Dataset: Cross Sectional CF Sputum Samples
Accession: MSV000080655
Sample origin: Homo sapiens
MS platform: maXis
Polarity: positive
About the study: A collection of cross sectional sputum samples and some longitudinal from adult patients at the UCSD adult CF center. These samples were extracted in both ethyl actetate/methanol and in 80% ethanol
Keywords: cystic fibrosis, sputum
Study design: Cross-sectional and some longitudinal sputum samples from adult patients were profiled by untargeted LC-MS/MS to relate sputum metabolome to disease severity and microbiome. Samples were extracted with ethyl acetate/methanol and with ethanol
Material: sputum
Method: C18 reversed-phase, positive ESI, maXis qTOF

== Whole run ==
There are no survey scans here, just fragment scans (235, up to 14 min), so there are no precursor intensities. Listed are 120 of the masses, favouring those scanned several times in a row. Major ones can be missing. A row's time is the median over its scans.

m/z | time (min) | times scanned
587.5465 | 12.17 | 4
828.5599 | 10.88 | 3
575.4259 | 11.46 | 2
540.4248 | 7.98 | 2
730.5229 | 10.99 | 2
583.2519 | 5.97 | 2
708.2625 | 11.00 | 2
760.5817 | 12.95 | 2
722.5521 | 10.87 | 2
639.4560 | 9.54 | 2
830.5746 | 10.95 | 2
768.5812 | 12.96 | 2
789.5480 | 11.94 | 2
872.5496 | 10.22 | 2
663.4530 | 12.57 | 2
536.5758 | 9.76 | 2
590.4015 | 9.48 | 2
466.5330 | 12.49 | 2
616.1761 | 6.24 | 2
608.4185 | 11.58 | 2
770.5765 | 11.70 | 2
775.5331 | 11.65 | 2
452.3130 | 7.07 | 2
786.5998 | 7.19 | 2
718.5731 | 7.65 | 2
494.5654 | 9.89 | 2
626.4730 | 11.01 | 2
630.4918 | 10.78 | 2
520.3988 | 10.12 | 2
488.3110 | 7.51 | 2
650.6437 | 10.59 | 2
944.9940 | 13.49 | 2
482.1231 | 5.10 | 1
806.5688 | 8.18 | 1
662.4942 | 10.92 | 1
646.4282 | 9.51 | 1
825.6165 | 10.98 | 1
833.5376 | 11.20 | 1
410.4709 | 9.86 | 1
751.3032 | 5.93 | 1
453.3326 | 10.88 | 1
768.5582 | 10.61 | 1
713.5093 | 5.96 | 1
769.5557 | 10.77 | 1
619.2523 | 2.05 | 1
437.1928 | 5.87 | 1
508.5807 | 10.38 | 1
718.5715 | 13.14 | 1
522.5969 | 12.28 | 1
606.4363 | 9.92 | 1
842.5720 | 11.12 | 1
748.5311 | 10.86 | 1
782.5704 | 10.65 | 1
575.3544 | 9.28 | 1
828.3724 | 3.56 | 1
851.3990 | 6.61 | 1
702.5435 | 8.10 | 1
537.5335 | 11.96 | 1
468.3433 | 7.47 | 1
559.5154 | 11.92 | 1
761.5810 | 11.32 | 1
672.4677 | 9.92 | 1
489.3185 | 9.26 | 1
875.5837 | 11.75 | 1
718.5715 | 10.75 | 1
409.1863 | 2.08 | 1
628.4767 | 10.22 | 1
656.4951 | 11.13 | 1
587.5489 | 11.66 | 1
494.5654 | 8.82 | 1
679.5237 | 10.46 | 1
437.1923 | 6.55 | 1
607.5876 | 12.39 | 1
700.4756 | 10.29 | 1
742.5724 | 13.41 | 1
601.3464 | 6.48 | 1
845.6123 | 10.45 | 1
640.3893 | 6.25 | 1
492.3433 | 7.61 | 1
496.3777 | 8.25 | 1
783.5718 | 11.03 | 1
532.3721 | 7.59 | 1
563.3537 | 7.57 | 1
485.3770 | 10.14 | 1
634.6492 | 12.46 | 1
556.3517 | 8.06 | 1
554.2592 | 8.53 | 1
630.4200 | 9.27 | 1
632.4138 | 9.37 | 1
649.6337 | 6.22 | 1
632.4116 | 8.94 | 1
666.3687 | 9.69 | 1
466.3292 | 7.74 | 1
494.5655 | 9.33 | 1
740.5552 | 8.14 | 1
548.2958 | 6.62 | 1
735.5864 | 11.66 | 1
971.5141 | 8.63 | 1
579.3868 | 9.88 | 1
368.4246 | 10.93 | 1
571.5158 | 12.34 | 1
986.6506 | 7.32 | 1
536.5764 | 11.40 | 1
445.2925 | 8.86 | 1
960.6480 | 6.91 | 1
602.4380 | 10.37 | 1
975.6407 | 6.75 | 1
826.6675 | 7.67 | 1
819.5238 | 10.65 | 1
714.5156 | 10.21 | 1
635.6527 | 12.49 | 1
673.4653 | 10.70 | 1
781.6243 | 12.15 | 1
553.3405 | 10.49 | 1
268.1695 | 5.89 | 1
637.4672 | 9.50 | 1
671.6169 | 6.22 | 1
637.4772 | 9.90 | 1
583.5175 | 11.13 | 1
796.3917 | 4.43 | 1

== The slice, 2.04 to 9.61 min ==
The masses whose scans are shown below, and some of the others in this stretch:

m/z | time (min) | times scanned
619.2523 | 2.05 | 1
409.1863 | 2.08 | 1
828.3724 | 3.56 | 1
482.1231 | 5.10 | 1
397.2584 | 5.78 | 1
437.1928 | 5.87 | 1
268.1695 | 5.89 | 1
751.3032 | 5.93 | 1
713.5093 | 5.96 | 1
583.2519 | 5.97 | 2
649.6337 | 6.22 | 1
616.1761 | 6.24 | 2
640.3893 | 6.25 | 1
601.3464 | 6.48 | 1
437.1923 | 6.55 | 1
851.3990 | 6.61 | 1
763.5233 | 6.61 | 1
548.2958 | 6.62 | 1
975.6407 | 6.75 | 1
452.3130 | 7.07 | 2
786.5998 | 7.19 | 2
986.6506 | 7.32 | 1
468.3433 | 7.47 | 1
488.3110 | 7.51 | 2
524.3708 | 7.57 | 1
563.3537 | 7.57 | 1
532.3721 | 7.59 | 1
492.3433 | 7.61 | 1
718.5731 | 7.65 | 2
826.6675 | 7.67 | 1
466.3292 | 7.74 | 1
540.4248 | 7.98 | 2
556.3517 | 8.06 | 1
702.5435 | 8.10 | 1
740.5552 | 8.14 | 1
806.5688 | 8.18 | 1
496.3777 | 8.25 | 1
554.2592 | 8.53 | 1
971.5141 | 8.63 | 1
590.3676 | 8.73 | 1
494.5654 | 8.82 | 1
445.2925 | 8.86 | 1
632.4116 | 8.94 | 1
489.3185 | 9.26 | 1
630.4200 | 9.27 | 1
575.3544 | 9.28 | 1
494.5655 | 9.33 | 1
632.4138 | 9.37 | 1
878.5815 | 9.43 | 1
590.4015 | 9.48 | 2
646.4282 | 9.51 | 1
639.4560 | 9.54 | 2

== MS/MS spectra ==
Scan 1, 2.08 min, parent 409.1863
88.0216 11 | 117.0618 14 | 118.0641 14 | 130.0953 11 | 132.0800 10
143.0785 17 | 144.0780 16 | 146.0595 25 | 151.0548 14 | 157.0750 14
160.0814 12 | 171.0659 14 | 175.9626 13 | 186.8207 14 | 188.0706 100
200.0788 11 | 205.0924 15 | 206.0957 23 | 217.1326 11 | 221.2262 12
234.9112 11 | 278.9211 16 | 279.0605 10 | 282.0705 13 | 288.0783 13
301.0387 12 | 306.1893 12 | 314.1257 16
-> Ion C22H25N4O4+, likely [M+H]+ of C22H24N4O4; structure open. Confidence 0.81.
Peaks: 118.0641 = C8H8N+ | 132.0800 = C9H10N+ | 146.0595 = C9H8NO+ | 151.0548 = C12H7+ | 157.0750 = C10H9N2+ | 188.0706 = C11H10NO2+ | 200.0788 = C8H12N2O4+• | 205.0924 = C6H13N4O4+ | 206.0957 = C15H12N+ | 217.1326 = C13H17N2O+ | 288.0783 = C19H12O3+• | 314.1257 = C17H18N2O4+•

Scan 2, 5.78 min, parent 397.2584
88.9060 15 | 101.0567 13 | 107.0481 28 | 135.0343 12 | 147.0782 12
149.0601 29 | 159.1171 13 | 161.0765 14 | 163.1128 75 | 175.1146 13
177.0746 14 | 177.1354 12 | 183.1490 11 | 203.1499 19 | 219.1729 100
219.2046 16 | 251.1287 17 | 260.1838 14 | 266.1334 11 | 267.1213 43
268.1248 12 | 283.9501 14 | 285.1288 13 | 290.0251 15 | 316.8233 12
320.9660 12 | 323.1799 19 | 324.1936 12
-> Ion C22H37O6+, likely [M+H]+ of C22H36O6; structure open. Confidence 0.74.
Peaks: 107.0481 = C7H7O+ | 149.0601 = C9H9O2+ | 159.1171 = C12H15+ | 163.1128 = C11H15O+ | 177.0746 = C7H13O5+ | 219.1729 = C15H23O+ | 251.1287 = C14H19O4+ | 267.1213 = C14H19O5+ | 324.1936 = C18H28O5+•
Candidates for C22H36O6 [M+H]+, with the chance of each: 0.45 CC(C)(C)c1cc(CCC(=O)OCC(CO)(CO)CO)cc(C(C)(C)C)c1O | 0.08 CC(C)(C)c1cc(CCC(=O)C(O)C(CO)(CO)CO)cc(C(C)(C)C)c1O | 0.47 not listed

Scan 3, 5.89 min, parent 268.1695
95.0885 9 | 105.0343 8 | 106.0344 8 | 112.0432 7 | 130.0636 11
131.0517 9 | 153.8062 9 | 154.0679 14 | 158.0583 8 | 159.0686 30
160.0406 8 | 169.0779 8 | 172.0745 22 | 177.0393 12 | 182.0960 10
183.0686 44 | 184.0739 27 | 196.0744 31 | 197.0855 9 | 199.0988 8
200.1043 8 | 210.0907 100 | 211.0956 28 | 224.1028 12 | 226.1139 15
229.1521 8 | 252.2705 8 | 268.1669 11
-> Ion C18H22NO+, likely [M+H]+ of C18H21NO; structure open. Confidence 0.78.
Peaks: 105.0343 = C7H5O+ | 159.0686 = C10H9NO+• | 172.0745 = C11H10NO+ | 182.0960 = C13H12N+ | 183.0686 = C12H9NO+• | 196.0744 = C13H10NO+ | 210.0907 = C14H12NO+ | 268.1669 = C18H22NO+ precursor
Candidates for C18H21NO [M+H]+, with the chance of each: 0.09 CCCC(C)=C1CC1c1[nH]c2ccccc2c(=O)c1C | 0.05 CCCCC=C1CC1c1[nH]c2ccccc2c(=O)c1C | 0.04 7-(3-methylpentan-2-yl)-5H-chromeno[2,3-b]pyridine, CCC(C)C(C)c1ccc2c(c1)Cc1cccnc1O2 | 0.82 not listed

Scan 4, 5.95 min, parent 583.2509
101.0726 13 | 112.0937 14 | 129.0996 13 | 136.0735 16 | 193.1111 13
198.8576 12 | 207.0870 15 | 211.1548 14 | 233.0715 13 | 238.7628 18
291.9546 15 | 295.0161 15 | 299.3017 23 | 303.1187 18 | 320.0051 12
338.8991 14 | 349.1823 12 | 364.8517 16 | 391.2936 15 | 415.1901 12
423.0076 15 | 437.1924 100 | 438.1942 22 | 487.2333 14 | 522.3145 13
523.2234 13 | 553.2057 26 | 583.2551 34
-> Tentative composition C30H40NaO10+. Much of the strong signal is not assigned to this ion.

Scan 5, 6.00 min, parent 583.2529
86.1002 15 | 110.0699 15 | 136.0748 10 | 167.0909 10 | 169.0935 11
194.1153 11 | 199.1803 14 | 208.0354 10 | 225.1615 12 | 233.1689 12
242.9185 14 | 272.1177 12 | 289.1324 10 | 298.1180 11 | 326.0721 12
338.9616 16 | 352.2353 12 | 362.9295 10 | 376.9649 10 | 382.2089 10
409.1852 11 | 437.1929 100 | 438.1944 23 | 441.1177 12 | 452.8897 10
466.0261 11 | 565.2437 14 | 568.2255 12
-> Tentative composition C30H40NaO10+. This scan alone may not settle the call. Confidence 0.77.
Peaks: 167.0909 = C6H15O5+ | 352.2353 = C22H33NaO2+• | 437.1929 = C24H30NaO6+ | 441.1177 = C21H22NaO9+ | 565.2437 = C30H38NaO9+ | 568.2255 = C29H37NaO10+•

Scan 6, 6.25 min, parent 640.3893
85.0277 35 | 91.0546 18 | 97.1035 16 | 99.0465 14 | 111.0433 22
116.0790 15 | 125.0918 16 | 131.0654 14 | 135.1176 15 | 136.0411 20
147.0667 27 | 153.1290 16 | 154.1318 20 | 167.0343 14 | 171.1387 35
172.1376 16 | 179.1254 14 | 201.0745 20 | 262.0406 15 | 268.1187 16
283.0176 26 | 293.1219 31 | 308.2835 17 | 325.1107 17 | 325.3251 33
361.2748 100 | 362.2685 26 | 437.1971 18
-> Fragments with one fitting formula: 171.1387 C10H19O2+, 135.1176 C10H15+, 91.0546 C7H7+. Formula: undetermined. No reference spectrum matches.

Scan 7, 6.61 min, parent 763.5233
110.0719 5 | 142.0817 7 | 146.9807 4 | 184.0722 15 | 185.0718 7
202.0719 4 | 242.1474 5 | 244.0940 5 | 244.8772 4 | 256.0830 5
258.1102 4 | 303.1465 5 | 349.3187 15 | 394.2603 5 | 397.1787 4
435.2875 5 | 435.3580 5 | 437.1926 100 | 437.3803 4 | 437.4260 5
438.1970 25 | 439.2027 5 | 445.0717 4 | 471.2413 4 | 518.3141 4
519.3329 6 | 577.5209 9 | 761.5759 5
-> Tentatively the lipid PS 33:2 (C39H72NO10P, [M+NH4]+). Confidence 0.57.
Peaks: 184.0722 = C5H15NO4P+ | 202.0719 = C8H12NO5+ | 244.0940 = C7H19NO6P+ | 256.0830 = C11H14NO6+ | 258.1102 = C8H21NO6P+ | 303.1465 = C13H24N2O4P+ | 349.3187 = C22H41N2O+ | 394.2603 = C22H36NO5+ | 435.2875 = C22H44O6P+ | 437.1926 = C19H34O9P+

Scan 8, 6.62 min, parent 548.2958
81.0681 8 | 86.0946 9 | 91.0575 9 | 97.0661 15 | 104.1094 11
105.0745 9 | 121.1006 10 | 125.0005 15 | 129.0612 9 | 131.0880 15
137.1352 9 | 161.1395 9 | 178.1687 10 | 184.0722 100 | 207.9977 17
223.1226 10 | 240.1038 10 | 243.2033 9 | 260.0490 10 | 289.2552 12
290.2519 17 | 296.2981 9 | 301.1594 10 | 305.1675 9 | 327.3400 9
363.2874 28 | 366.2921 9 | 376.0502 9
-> Fragments with one fitting formula: 161.1395 C6H17N4O+, 121.1006 C9H13+. Formula: undetermined. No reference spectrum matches.

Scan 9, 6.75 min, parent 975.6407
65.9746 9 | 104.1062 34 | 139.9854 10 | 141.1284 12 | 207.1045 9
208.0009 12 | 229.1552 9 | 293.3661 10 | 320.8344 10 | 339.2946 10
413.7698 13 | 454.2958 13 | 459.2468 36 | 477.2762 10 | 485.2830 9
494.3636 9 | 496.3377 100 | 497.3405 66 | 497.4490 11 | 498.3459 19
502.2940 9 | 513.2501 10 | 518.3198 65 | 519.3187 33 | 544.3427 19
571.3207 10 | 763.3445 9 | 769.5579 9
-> Fragments with one fitting formula: 141.1284 C9H17O+, 104.1062 C5H14NO+. Formula: undetermined. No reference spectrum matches.

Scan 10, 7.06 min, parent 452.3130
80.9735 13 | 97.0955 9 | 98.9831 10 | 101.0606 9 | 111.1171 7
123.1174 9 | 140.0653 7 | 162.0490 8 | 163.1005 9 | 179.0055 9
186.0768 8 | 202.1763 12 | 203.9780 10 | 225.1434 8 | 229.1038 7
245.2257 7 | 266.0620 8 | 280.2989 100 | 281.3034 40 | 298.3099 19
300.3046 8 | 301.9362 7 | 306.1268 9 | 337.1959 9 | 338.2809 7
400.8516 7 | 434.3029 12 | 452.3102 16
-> Tentative composition C22H47NO6P+. Confidence 0.60.
Peaks: 80.9735 = H2O3P+ | 98.9831 = H4O4P+ | 101.0606 = C5H9O2+ | 111.1171 = C8H15+ | 123.1174 = C9H15+ | 245.2257 = C18H29+ | 280.2989 = C19H38N+ | 298.3099 = C19H40NO+ | 338.2809 = C17H41NO3P+ | 434.3029 = C22H45NO5P+ | 452.3102 = C22H47NO6P+ precursor

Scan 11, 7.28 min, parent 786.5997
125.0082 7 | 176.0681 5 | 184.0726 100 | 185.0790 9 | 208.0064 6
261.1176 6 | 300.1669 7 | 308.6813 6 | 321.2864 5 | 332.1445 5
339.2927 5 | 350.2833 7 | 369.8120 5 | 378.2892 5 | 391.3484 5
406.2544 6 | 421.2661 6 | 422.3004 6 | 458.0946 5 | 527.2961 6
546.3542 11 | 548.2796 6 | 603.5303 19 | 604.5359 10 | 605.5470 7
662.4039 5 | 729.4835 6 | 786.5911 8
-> Level 3: PC 36:2 | C44H84NO8P | [M+H]+.
Peaks: 184.0726 = C5H15NO4P+ | 422.3004 = C21H45NO5P+ | 546.3542 = C28H53NO7P+ | 605.5470 = C39H73O4+ | 786.5911 = C44H85NO8P+ precursor

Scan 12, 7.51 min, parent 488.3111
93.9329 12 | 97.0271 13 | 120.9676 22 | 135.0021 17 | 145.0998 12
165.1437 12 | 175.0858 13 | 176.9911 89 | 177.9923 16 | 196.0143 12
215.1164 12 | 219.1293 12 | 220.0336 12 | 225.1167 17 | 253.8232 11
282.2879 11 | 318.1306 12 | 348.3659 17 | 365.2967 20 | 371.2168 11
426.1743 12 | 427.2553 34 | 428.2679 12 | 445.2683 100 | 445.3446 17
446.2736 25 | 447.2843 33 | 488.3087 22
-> Tentatively the lipid LPE O-18:1 (C23H48NO6P, [M+Na]+). Confidence 0.64.
Peaks: 97.0271 = C3H6NaO2+ | 120.9676 = C2H2O4P+ | 176.9911 = C3H7NaO5P+ | 220.0336 = C5H12NNaO5P+ | 427.2553 = C21H41NaO5P+ | 445.2683 = C21H43NaO6P+ | 488.3087 = C23H48NNaO6P+ precursor

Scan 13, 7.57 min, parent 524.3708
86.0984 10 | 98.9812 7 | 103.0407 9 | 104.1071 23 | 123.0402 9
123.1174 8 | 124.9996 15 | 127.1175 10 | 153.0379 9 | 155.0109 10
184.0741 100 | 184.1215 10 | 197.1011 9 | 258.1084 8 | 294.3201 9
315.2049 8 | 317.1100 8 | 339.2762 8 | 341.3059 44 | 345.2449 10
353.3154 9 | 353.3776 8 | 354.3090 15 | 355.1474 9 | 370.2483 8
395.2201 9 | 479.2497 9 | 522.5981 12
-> Level 3: LPC 18:0 | C26H54NO7P | [M+H]+. Branching and the place of the chain on the backbone are not determined.
Peaks: 104.1071 = C5H14NO+ | 123.1174 = C9H15+ | 124.9996 = C2H6O4P+ | 155.0109 = C3H8O5P+ | 184.0741 = C5H15NO4P+ | 258.1084 = C8H21NO6P+ | 341.3059 = C21H41O3+ | 353.3776 = C24H49O+ | 395.2201 = C18H36O7P+

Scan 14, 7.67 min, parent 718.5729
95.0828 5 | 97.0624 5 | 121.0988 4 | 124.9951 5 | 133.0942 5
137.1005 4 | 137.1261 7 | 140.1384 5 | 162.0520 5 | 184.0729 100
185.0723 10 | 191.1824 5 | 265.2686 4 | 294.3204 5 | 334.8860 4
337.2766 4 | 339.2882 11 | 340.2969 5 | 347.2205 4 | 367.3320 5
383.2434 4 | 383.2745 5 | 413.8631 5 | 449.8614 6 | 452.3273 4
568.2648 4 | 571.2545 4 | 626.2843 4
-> Level 3: PC O-32:1 | C40H80NO7P | [M+H]+.
Peaks: 184.0729 = C5H15NO4P+ | 339.2882 = C21H39O3+ | 347.2205 = C21H31O4+

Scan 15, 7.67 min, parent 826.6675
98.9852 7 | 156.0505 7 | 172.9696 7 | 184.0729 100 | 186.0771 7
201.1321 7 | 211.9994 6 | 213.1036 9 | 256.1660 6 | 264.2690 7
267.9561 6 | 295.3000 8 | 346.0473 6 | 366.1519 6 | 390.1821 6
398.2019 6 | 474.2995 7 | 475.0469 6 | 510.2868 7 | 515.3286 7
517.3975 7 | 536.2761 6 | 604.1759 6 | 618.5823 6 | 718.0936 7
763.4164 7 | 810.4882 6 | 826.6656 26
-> Level 3: PC O-40:3 | C48H92NO7P | [M+H]+.
Peaks: 98.9852 = H4O4P+ | 184.0729 = C5H15NO4P+ | 256.1660 = C10H27NO4P+ | 264.2690 = C18H34N+ | 295.3000 = C20H39O+ | 474.2995 = C24H45NO6P+ | 618.5823 = C40H76NO3+ | 826.6656 = C48H93NO7P+ precursor

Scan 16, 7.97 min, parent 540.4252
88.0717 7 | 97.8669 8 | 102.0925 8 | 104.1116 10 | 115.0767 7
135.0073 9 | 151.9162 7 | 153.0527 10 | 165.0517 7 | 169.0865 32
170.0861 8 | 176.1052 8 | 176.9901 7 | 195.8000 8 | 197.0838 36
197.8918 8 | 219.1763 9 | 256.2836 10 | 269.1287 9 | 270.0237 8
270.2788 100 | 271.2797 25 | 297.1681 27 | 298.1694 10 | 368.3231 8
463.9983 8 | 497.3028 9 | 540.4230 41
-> Tentative composition C31H58NO6+. Confidence 0.60.
Peaks: 169.0865 = C9H13O3+ | 197.0838 = C13H11NO+• | 270.2788 = C17H36NO+ | 297.1681 = C16H25O5+ | 540.4230 = C31H58NO6+ precursor

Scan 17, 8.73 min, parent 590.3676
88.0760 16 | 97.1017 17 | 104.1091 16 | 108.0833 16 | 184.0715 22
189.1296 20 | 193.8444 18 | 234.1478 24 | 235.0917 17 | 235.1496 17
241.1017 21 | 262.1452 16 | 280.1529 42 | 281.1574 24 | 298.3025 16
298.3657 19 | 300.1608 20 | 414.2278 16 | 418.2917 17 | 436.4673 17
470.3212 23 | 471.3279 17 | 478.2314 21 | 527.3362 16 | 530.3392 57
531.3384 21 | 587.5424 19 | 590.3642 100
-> Fragments with one fitting formula: 97.1017 C7H13+, 88.0760 C4H10NO+. Formula: undetermined. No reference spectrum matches.

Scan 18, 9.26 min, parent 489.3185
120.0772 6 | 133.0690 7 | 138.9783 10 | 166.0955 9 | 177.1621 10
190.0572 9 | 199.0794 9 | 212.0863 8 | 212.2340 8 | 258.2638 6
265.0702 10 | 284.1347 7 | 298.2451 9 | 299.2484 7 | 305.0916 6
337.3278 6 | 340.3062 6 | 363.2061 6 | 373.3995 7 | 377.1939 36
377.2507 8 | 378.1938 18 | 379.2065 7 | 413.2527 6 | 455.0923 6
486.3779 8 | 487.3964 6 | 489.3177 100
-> Tentative composition C27H46NaO6+.

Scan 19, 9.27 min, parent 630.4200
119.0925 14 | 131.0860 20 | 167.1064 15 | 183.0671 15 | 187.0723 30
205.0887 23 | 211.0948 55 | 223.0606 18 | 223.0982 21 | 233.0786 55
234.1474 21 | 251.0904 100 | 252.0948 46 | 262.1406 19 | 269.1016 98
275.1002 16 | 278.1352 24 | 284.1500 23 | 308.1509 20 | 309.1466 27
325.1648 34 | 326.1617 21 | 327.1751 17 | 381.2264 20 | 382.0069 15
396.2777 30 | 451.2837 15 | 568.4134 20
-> Tentative composition C33H60NO10+. Confidence 0.54.
Peaks: 131.0860 = C10H11+ | 167.1064 = C10H15O2+ | 183.0671 = C12H9NO+• | 205.0887 = C15H11N+• | 223.0606 = C11H11O5+ | 223.0982 = C15H13NO+• | 234.1474 = C14H20NO2+ | 251.0904 = C13H15O5+ | 269.1016 = C13H17O6+ | 275.1002 = C11H17NO7+• | 284.1500 = C14H22NO5+ | 308.1509 = C16H22NO5+ | 309.1466 = C20H21O3+ | 325.1648 = C17H25O6+ | 326.1617 = C16H24NO6+ | 327.1751 = C24H23O+ | 381.2264 = C21H33O6+

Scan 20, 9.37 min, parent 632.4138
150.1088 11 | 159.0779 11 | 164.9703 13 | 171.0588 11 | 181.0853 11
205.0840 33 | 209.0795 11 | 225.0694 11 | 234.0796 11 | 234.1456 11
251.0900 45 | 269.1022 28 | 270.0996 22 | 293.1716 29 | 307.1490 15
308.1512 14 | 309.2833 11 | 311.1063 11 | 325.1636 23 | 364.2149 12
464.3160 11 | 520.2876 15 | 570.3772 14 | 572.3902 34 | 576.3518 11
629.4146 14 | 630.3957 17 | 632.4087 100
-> Precursor loses C4H8 to 576.3518, C2H4O2 to 572.3902. Formula: undetermined. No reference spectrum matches.

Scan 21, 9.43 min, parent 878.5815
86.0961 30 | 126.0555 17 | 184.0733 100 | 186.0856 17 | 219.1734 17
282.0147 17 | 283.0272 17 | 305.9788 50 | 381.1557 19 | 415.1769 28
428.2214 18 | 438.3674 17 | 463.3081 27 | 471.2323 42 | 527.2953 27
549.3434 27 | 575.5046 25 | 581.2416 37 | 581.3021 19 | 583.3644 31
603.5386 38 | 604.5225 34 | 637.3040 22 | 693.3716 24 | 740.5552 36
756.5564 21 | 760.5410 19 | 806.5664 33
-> Fragments with one fitting formula: 126.0555 C6H8NO2+, 86.0961 C5H12N+. Formula: undetermined. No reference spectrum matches.

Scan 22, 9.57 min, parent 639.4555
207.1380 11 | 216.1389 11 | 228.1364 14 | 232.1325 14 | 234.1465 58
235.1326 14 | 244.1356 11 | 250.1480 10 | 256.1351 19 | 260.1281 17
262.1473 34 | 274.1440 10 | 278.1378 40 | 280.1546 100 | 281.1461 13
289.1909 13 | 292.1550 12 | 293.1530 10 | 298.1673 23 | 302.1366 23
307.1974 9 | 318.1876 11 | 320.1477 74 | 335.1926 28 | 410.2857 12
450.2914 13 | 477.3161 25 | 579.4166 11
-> Candidate ion formulas, none certain: C35H63N2O8+, score 0.16. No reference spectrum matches.

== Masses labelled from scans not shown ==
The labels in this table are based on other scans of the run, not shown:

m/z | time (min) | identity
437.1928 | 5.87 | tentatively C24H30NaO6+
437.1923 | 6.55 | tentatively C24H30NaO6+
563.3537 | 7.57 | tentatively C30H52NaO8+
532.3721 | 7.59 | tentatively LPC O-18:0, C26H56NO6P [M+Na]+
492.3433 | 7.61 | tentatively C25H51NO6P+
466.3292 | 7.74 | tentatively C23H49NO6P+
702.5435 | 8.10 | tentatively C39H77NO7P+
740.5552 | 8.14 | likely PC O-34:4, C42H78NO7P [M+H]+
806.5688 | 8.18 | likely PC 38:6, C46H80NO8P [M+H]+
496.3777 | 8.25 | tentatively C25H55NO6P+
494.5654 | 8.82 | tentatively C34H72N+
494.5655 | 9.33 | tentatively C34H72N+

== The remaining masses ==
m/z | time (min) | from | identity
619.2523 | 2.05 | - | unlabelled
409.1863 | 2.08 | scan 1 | probably C22H24N4O4 [M+H]+
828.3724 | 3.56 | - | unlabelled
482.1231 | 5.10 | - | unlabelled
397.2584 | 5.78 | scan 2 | probably C22H36O6 [M+H]+
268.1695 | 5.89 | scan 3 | probably C18H21NO [M+H]+
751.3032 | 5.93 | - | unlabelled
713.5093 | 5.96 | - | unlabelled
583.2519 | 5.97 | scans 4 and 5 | tentatively C30H40NaO10+ (the spectrum may be mixed)
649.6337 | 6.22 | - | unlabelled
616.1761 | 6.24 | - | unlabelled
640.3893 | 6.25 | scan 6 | unlabelled
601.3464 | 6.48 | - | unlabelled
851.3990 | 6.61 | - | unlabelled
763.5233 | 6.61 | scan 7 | tentatively PS 33:2, C39H72NO10P [M+NH4]+
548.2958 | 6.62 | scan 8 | unlabelled
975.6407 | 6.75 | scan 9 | unlabelled
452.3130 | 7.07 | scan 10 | tentatively C22H47NO6P+
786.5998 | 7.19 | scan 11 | PC 36:2, C44H84NO8P [M+H]+
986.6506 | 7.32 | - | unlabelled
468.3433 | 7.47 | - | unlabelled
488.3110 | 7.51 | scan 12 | tentatively LPE O-18:1, C23H48NO6P [M+Na]+
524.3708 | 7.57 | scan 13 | LPC 18:0, C26H54NO7P [M+H]+
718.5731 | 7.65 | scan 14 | PC O-32:1, C40H80NO7P [M+H]+
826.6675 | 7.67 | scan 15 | PC O-40:3, C48H92NO7P [M+H]+
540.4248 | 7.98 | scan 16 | tentatively C31H58NO6+
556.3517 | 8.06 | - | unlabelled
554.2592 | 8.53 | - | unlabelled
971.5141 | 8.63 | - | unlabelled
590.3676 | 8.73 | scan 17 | unlabelled
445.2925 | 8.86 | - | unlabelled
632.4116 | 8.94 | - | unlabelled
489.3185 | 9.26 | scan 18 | tentatively C27H46NaO6+
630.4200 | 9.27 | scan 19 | tentatively C33H60NO10+
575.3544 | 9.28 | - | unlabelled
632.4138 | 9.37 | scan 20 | unlabelled
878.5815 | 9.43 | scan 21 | unlabelled
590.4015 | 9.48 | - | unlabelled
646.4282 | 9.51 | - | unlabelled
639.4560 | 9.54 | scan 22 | unlabelled